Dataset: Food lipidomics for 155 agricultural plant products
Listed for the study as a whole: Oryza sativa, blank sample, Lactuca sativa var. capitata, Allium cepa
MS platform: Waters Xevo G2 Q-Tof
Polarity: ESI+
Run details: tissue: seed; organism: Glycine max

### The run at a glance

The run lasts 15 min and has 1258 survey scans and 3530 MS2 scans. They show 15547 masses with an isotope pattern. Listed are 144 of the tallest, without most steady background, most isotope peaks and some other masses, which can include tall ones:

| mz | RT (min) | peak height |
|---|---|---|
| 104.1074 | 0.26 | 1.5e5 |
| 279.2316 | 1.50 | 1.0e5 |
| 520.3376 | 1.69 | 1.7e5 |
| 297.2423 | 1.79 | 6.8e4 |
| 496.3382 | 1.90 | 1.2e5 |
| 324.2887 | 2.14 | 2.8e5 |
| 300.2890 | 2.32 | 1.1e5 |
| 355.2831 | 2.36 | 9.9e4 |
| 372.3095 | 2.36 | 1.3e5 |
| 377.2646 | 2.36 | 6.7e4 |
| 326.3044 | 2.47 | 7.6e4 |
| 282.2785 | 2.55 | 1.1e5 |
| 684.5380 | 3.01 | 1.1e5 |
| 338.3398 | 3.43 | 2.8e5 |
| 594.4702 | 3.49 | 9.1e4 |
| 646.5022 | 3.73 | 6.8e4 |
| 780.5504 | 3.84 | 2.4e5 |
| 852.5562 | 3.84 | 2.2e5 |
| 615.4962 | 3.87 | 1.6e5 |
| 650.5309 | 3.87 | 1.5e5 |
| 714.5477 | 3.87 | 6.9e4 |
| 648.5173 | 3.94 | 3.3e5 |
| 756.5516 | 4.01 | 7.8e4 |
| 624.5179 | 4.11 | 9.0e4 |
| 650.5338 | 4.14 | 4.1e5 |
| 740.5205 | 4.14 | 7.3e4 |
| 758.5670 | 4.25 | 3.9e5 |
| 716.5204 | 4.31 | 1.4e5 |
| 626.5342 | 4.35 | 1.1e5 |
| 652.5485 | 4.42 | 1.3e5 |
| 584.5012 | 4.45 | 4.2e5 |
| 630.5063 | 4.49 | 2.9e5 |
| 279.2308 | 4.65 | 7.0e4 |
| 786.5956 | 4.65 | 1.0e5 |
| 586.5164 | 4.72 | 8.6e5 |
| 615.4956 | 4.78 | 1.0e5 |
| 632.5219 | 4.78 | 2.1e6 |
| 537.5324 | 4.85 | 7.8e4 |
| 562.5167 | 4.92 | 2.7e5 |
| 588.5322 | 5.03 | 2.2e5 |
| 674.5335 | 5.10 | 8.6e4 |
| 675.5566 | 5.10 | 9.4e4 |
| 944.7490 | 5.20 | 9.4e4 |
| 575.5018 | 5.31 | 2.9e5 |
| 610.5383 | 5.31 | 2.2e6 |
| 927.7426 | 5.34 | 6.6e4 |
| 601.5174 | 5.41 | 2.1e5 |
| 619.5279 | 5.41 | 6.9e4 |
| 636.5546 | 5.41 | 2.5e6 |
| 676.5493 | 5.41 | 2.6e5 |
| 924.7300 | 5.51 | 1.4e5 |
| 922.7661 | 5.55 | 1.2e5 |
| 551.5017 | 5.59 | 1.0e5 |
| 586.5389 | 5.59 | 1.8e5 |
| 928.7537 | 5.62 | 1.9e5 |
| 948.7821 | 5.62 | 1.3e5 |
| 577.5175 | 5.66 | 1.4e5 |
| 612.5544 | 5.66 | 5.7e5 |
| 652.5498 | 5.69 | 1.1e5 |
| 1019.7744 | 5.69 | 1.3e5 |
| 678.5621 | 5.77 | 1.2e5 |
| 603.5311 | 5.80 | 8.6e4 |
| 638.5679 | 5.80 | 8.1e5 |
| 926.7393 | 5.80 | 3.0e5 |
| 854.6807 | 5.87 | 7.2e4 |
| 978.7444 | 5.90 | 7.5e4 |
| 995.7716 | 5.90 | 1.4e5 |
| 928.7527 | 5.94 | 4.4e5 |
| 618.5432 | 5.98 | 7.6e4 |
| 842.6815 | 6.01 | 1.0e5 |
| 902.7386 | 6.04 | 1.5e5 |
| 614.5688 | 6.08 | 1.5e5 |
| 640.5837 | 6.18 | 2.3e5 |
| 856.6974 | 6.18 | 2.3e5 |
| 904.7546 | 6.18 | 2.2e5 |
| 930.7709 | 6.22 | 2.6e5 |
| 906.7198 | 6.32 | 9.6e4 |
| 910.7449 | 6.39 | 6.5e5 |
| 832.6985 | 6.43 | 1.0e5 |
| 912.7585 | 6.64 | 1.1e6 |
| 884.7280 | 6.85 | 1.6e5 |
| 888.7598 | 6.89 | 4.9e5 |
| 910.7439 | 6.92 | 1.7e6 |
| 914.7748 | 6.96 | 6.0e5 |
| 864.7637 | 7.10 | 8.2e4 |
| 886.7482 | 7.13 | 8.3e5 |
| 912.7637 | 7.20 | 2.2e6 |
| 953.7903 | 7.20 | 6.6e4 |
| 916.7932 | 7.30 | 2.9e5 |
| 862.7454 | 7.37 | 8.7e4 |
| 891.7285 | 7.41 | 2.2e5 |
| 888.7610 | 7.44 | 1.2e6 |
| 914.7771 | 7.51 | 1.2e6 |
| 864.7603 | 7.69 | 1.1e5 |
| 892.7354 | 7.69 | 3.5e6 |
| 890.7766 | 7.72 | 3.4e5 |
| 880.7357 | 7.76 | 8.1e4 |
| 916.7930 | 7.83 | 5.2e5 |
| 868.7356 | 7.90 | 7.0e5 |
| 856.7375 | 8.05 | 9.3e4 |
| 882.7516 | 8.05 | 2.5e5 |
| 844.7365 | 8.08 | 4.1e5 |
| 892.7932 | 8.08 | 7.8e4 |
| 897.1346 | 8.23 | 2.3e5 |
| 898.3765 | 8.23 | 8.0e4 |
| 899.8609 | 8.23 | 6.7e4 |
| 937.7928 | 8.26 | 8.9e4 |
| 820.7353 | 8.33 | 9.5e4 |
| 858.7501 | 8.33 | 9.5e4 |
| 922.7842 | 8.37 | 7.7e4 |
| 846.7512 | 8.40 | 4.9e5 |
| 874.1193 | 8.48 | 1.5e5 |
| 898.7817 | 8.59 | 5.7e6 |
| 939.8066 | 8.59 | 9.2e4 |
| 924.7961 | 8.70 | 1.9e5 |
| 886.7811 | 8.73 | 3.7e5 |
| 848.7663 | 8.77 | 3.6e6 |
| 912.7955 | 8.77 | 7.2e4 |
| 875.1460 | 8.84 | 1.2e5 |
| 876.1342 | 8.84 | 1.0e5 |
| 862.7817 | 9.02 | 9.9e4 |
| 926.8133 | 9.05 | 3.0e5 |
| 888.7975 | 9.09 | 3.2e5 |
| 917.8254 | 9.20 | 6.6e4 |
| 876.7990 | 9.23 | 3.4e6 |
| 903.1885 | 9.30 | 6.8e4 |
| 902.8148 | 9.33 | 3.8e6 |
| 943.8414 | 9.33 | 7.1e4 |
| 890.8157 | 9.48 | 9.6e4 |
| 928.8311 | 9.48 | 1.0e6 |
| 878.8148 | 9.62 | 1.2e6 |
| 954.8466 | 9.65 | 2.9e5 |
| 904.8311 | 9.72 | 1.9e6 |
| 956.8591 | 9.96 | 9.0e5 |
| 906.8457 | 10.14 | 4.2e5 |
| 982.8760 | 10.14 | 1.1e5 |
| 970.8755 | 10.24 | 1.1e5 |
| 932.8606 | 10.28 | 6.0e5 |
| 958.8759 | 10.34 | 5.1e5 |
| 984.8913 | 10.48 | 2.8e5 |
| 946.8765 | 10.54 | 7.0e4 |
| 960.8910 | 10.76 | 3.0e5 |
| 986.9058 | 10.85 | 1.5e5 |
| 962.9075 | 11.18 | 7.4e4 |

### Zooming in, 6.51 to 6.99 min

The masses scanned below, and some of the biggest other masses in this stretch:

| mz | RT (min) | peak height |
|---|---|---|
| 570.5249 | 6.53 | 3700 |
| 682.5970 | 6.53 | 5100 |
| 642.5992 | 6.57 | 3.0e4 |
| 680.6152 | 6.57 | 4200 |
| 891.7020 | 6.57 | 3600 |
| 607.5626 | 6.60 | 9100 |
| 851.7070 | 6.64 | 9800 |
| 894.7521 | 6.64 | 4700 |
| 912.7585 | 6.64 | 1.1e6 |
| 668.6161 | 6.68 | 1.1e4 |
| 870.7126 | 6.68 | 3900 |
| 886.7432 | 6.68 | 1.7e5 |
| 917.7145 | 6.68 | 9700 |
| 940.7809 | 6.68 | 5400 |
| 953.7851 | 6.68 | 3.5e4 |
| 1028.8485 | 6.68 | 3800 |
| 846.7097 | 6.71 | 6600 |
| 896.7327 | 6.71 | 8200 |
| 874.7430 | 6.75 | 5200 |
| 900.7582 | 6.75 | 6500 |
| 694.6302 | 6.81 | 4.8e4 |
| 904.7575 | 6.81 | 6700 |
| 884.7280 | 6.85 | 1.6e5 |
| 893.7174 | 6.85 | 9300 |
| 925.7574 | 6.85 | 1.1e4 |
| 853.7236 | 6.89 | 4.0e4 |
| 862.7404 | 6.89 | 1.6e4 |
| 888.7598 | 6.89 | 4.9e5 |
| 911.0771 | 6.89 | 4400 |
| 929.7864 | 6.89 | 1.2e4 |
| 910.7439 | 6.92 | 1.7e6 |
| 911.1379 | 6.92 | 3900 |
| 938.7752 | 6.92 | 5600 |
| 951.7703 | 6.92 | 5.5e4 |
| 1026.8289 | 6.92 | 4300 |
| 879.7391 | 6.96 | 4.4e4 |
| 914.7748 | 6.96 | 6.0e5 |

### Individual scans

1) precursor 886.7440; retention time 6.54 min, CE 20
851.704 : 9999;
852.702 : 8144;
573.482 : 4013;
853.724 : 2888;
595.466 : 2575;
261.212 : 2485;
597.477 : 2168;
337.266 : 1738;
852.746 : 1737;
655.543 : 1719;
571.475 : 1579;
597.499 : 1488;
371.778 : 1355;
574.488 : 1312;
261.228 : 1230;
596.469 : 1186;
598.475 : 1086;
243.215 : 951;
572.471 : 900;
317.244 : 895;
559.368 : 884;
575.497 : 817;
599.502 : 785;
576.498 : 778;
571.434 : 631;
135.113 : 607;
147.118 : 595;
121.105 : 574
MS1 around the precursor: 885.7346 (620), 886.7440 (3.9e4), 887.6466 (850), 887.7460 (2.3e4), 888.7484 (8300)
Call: Composition C55H100NO7+; not identified further. A better scan would help confirm this.

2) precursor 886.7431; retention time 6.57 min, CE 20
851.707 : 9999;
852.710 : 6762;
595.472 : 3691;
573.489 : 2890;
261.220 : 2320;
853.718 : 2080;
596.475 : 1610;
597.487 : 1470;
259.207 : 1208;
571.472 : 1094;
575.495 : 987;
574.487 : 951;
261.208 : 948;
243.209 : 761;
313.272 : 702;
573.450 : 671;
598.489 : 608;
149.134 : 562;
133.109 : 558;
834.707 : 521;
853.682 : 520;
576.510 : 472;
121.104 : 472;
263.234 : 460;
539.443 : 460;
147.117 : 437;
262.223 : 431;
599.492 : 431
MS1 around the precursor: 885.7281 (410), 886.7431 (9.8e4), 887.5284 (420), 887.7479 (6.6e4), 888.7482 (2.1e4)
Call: Composition C55H100NO7+; not identified further. (p = 0.98). Class: Glycerolipids.
Assigned peaks: 147.117 = C11H15+; 243.209 = C18H27+; 259.207 = C18H27O+; 261.220 = C18H29O+; 539.443 = C36H59O3+; 571.472 = C37H63O4+; 573.450 = C36H61O5+; 573.489 = C37H65O4+; 597.487 = C39H65O4+; 852.710 = C54H94NO6+; 853.718 = C54H95NO6+•

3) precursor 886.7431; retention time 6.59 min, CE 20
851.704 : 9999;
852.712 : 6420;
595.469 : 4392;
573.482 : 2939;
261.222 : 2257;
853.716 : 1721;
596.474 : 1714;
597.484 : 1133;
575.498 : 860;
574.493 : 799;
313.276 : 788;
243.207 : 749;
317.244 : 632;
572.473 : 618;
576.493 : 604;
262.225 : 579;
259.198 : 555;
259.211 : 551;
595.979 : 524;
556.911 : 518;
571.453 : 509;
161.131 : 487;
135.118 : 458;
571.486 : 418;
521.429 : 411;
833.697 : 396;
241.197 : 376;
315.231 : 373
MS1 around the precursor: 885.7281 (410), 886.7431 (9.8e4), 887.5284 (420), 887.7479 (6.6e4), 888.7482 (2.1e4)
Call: Best ion formula, uncertain: C55H100NO7+. A better scan would help confirm this.

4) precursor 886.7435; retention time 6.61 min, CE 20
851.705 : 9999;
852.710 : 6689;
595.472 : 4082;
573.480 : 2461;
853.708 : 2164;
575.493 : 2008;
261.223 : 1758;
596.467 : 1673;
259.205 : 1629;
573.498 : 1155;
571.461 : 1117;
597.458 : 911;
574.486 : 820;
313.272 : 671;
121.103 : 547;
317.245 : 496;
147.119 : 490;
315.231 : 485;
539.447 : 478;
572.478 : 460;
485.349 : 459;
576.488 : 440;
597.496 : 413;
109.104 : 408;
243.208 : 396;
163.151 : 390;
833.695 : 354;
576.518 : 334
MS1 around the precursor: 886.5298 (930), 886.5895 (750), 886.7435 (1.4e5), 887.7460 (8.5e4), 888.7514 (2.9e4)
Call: Best ion formula, uncertain: C55H100NO7+. A better scan would help confirm this.

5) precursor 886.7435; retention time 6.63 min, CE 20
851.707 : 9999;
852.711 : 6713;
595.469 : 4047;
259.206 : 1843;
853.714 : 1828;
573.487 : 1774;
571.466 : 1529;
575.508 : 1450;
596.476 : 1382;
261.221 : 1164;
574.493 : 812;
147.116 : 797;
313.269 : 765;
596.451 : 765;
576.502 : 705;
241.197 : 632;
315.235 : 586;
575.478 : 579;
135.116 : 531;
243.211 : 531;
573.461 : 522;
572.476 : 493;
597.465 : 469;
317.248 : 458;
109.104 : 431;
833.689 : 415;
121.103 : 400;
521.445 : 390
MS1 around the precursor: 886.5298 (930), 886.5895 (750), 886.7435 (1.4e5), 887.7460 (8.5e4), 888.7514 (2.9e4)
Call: Composition C55H100NO7+; not identified further. (p = 0.98). Class: Glycerolipids.
Assigned peaks: 147.116 = C11H15+; 243.211 = C18H27+; 259.206 = C18H27O+; 261.221 = C18H29O+; 317.248 = C21H33O2+; 573.487 = C37H65O4+; 576.502 = C36H66NO4+; 596.451 = C34H62NO7+; 851.707 = C55H95O6+ (loss of H2O + NH3); 852.711 = C54H94NO6+

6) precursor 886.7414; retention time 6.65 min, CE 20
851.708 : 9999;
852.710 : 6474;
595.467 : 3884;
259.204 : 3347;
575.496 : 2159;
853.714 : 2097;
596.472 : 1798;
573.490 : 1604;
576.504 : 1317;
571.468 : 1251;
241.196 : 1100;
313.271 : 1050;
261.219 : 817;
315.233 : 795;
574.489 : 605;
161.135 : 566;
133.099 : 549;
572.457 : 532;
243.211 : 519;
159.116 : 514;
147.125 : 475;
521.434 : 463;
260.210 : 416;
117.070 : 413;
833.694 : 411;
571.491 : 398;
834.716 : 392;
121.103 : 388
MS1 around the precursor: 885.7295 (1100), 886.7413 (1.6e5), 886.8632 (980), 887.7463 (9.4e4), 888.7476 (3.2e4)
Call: Best ion formula, uncertain: C55H100NO7+. A better scan would help confirm this. (p = 0.75).
Assigned peaks: 117.070 = C9H9+; 159.116 = C12H15+; 241.196 = C18H25+; 243.211 = C18H27+; 315.233 = C21H31O2+; 573.490 = C37H65O4+; 851.708 = C55H95O6+ (loss of H2O + NH3); 852.710 = C54H94NO6+

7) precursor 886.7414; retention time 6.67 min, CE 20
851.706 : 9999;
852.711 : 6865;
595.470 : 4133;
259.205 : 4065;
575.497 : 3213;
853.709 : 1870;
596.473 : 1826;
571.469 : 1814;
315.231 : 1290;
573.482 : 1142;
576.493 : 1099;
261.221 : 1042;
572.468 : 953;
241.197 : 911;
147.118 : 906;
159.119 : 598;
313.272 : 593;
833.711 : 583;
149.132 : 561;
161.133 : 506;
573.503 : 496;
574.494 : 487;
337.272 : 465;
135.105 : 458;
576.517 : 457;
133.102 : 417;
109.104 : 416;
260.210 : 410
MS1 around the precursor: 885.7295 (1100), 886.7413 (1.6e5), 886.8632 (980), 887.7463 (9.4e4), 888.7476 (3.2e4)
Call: Composition C55H100NO7+; not identified further.

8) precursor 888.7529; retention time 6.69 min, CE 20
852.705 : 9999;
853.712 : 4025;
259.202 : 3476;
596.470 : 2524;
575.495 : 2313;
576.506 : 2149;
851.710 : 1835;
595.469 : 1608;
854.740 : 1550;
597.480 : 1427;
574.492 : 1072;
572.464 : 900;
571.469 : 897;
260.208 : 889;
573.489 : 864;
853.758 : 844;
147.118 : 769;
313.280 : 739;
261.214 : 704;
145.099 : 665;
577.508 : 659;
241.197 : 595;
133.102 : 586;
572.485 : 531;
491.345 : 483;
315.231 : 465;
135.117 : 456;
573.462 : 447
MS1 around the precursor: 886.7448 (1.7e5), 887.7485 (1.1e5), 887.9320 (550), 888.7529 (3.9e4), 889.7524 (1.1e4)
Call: Best ion formula, uncertain: C55H100NO7+. What was isolated is the M+2 isotope of that ion. (p = 0.73)

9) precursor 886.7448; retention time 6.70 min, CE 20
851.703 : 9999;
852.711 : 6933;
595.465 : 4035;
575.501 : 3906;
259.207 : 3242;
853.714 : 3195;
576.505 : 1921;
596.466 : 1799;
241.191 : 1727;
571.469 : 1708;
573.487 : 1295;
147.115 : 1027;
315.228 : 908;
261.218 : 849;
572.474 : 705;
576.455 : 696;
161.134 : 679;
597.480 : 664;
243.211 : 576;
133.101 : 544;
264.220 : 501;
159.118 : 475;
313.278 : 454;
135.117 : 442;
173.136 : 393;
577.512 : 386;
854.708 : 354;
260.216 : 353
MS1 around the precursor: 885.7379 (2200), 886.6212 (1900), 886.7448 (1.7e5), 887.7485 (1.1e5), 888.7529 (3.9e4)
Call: Composition C55H100NO7+; not identified further. (p = 0.98). Class: Glycerolipids.
Assigned peaks: 133.101 = C10H13+; 159.118 = C12H15+; 243.211 = C18H27+; 259.207 = C18H27O+; 571.469 = C37H63O4+; 573.487 = C37H65O4+; 575.501 = C37H67O4+; 852.711 = C54H94NO6+

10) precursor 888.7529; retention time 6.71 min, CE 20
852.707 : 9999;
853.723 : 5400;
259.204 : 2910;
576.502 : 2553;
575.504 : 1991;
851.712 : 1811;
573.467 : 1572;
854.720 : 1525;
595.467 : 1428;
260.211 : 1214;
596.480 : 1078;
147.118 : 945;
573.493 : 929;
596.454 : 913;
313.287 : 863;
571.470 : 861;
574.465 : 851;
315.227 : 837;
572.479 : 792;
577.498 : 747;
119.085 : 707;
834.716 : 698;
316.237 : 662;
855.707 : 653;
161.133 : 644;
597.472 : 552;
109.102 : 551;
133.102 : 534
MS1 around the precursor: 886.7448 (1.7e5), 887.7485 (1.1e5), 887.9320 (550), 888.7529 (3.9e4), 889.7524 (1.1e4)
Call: Best ion formula, uncertain: C55H100NO7+. What was isolated is the M+2 isotope of that ion. (p = 0.73)

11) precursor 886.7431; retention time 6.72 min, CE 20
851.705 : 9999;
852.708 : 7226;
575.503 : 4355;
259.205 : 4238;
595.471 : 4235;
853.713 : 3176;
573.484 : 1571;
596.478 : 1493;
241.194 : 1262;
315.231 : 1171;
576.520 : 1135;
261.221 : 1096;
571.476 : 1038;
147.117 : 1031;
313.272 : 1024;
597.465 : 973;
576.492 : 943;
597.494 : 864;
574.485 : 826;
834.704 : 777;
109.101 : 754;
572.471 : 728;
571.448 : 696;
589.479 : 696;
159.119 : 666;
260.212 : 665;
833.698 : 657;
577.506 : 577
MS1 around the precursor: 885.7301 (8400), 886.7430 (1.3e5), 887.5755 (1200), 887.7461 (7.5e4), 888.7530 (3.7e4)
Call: Composition C55H100NO7+; not identified further. (p = 0.99).
Assigned peaks: 109.101 = C8H13+; 147.117 = C11H15+; 241.194 = C18H25+; 259.205 = C18H27O+; 261.221 = C18H29O+; 313.272 = C19H37O3+; 315.231 = C21H31O2+; 572.471 = C36H62NO4+; 573.484 = C37H65O4+; 574.485 = C36H64NO4+; 575.503 = C37H67O4+; 576.520 = C33H70NO6+; 589.479 = C37H65O5+; 596.478 = C39H64O4+•; 833.698 = C55H93O5+ (loss of 2 H2O + NH3); 852.708 = C54H94NO6+

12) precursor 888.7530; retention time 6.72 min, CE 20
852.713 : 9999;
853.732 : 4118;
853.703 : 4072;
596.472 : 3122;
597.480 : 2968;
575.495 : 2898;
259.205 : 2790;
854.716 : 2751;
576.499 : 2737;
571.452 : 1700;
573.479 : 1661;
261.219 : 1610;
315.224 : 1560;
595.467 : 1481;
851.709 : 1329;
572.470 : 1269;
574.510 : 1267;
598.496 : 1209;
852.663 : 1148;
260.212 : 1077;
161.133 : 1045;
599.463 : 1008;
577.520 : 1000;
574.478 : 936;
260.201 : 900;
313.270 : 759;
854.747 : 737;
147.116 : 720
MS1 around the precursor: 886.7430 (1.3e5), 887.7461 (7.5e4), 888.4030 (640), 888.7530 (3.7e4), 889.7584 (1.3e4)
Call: Best ion formula, uncertain: C55H100NO7+. What was isolated is the M+2 isotope of that ion.

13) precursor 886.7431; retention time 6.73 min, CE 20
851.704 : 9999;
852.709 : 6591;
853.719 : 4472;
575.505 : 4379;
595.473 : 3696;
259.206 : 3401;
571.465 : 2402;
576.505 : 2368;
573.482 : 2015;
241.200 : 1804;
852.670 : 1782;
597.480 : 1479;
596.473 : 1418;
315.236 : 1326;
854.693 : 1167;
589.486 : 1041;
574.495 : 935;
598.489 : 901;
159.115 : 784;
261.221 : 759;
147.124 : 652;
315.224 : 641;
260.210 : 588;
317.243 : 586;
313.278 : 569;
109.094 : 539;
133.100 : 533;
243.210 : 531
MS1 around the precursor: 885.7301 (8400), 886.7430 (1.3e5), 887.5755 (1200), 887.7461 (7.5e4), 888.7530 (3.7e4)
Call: Best ion formula, uncertain: C55H100NO7+. A better scan would help confirm this.

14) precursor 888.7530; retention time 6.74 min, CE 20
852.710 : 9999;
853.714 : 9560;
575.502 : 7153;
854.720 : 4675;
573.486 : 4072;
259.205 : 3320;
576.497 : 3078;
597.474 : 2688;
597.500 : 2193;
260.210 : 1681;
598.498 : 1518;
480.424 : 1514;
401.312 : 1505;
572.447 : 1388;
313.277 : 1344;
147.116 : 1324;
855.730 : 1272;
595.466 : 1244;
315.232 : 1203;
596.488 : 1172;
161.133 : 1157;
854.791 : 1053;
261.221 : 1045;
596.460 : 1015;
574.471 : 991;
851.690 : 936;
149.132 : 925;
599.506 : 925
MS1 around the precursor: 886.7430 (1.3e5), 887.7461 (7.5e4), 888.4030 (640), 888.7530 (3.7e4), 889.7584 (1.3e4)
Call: Best ion formula, uncertain: C55H100NO7+. What was isolated is the M+2 isotope of that ion. (p = 0.69)

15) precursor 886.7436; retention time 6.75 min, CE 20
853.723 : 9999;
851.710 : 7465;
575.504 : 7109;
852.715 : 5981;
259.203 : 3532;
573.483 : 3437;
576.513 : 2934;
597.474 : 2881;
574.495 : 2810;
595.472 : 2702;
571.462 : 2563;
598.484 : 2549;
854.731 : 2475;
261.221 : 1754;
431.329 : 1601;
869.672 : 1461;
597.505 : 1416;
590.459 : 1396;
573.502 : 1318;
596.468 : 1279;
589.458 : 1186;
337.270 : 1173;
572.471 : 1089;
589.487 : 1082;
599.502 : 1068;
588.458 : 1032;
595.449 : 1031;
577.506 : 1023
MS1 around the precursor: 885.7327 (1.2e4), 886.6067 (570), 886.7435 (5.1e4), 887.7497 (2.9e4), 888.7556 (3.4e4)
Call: Composition C55H100NO7+; not identified further. (p = 0.98). Class: Glycerolipids.
Assigned peaks: 261.221 = C18H29O+; 431.329 = C31H43O+; 571.462 = C36H61NO4+•; 572.471 = C36H62NO4+; 574.495 = C37H66O4+•; 575.504 = C37H67O4+; 576.513 = C37H68O4+•; 596.468 = C35H64O7+•; 597.474 = C35H65O7+; 598.484 = C38H64NO4+; 599.502 = C39H67O4+; 851.710 = C55H95O6+ (loss of H2O + NH3); 852.715 = C55H96O6+•

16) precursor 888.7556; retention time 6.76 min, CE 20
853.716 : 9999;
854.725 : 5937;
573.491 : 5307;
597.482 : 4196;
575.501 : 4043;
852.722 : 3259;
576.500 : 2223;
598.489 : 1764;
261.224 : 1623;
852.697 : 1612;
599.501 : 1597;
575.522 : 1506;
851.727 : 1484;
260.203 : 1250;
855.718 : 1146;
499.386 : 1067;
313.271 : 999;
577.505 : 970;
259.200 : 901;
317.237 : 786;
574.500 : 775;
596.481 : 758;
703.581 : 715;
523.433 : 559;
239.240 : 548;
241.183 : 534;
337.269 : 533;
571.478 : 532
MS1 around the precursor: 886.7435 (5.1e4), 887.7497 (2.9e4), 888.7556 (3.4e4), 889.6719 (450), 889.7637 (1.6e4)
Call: Composition C55H102NO7+; not identified further. (p = 0.95). Class: Glycerolipids. A better scan would help confirm this.
Assigned peaks: 523.433 = C32H59O5+; 573.491 = C37H65O4+; 575.501 = C37H67O4+; 575.522 = C34H71O6+; 576.500 = C36H66NO4+; 599.501 = C39H67O4+; 852.722 = C55H96O6+•; 854.725 = C54H96NO6+

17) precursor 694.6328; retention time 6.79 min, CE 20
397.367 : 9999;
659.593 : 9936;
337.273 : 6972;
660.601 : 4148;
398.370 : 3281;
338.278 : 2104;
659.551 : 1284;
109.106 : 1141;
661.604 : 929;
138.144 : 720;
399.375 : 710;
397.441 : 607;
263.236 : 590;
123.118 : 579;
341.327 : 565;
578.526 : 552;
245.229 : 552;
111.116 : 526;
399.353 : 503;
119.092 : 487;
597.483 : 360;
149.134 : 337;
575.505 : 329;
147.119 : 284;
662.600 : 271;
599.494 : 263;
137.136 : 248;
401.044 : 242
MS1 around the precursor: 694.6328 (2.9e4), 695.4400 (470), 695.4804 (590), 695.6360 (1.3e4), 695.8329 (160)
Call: Lipid: DG 18:2_22:0 (C43H80O5, [M+NH4]+).
Assigned peaks: 111.116 = C8H15+; 263.236 = C18H31O+; 337.273 = C21H37O3+; 397.367 = C25H49O3+; 397.441 = C27H57O+

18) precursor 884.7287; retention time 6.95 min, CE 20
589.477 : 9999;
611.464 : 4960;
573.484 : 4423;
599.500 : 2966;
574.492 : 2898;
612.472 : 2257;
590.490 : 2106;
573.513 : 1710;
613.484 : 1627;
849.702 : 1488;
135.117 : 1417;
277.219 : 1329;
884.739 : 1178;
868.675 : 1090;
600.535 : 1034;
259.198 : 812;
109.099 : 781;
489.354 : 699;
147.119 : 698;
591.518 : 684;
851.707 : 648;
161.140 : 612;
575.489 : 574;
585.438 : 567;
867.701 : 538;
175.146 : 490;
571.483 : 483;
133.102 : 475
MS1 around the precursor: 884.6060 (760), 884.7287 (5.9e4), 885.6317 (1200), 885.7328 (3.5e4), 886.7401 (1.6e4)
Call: Best ion formula, uncertain: C55H98NO7+. (p = 0.79).
Assigned peaks: 573.484 = C37H65O4+; 590.490 = C37H66O5+•; 591.518 = C34H71O7+; 599.500 = C39H67O4+; 600.535 = C39H70NO3+; 611.464 = C39H63O5+; 612.472 = C39H64O5+•; 613.484 = C39H65O5+; 884.739 = precursor

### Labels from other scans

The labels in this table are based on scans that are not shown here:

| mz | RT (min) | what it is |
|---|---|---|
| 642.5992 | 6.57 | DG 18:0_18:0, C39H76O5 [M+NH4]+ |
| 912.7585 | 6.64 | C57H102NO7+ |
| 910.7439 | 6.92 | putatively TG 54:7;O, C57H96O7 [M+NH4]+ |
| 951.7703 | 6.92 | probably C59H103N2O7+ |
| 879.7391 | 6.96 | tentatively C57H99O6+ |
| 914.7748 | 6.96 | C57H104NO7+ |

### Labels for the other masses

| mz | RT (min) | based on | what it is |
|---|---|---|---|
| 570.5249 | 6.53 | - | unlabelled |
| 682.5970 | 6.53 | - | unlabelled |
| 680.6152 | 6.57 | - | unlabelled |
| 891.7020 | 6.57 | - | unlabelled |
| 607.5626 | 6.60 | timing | probably [M+H-H2O]+ of the molecule that gives 642.5992 (DG 18:0_18:0) |
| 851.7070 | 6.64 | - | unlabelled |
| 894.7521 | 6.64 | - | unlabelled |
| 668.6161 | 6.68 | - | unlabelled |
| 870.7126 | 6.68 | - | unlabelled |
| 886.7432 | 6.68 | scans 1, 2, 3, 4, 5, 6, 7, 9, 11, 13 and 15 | probably C55H100NO7+ |
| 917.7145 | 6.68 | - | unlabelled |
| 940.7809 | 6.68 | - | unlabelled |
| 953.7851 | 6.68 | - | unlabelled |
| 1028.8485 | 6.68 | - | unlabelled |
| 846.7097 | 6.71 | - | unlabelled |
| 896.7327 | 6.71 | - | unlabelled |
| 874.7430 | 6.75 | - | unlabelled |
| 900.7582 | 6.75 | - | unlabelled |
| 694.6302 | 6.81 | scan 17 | DG 18:2_22:0, C43H80O5 [M+NH4]+ |
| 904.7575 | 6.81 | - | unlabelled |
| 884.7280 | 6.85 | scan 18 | tentatively C55H98NO7+ |
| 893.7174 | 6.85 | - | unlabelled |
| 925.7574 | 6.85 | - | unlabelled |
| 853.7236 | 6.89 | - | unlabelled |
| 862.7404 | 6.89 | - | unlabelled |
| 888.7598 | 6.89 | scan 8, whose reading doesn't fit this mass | unlabelled |
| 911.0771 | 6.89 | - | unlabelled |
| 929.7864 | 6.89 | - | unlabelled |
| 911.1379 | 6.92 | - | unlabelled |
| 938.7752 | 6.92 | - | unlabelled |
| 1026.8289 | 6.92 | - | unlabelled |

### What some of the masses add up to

- At 6.57 min, 2 masses probably come from one molecule, DG 18:0_18:0 (C39H76O5): 642.5992 [M+NH4]+ and 607.5626 [M+H-H2O]+.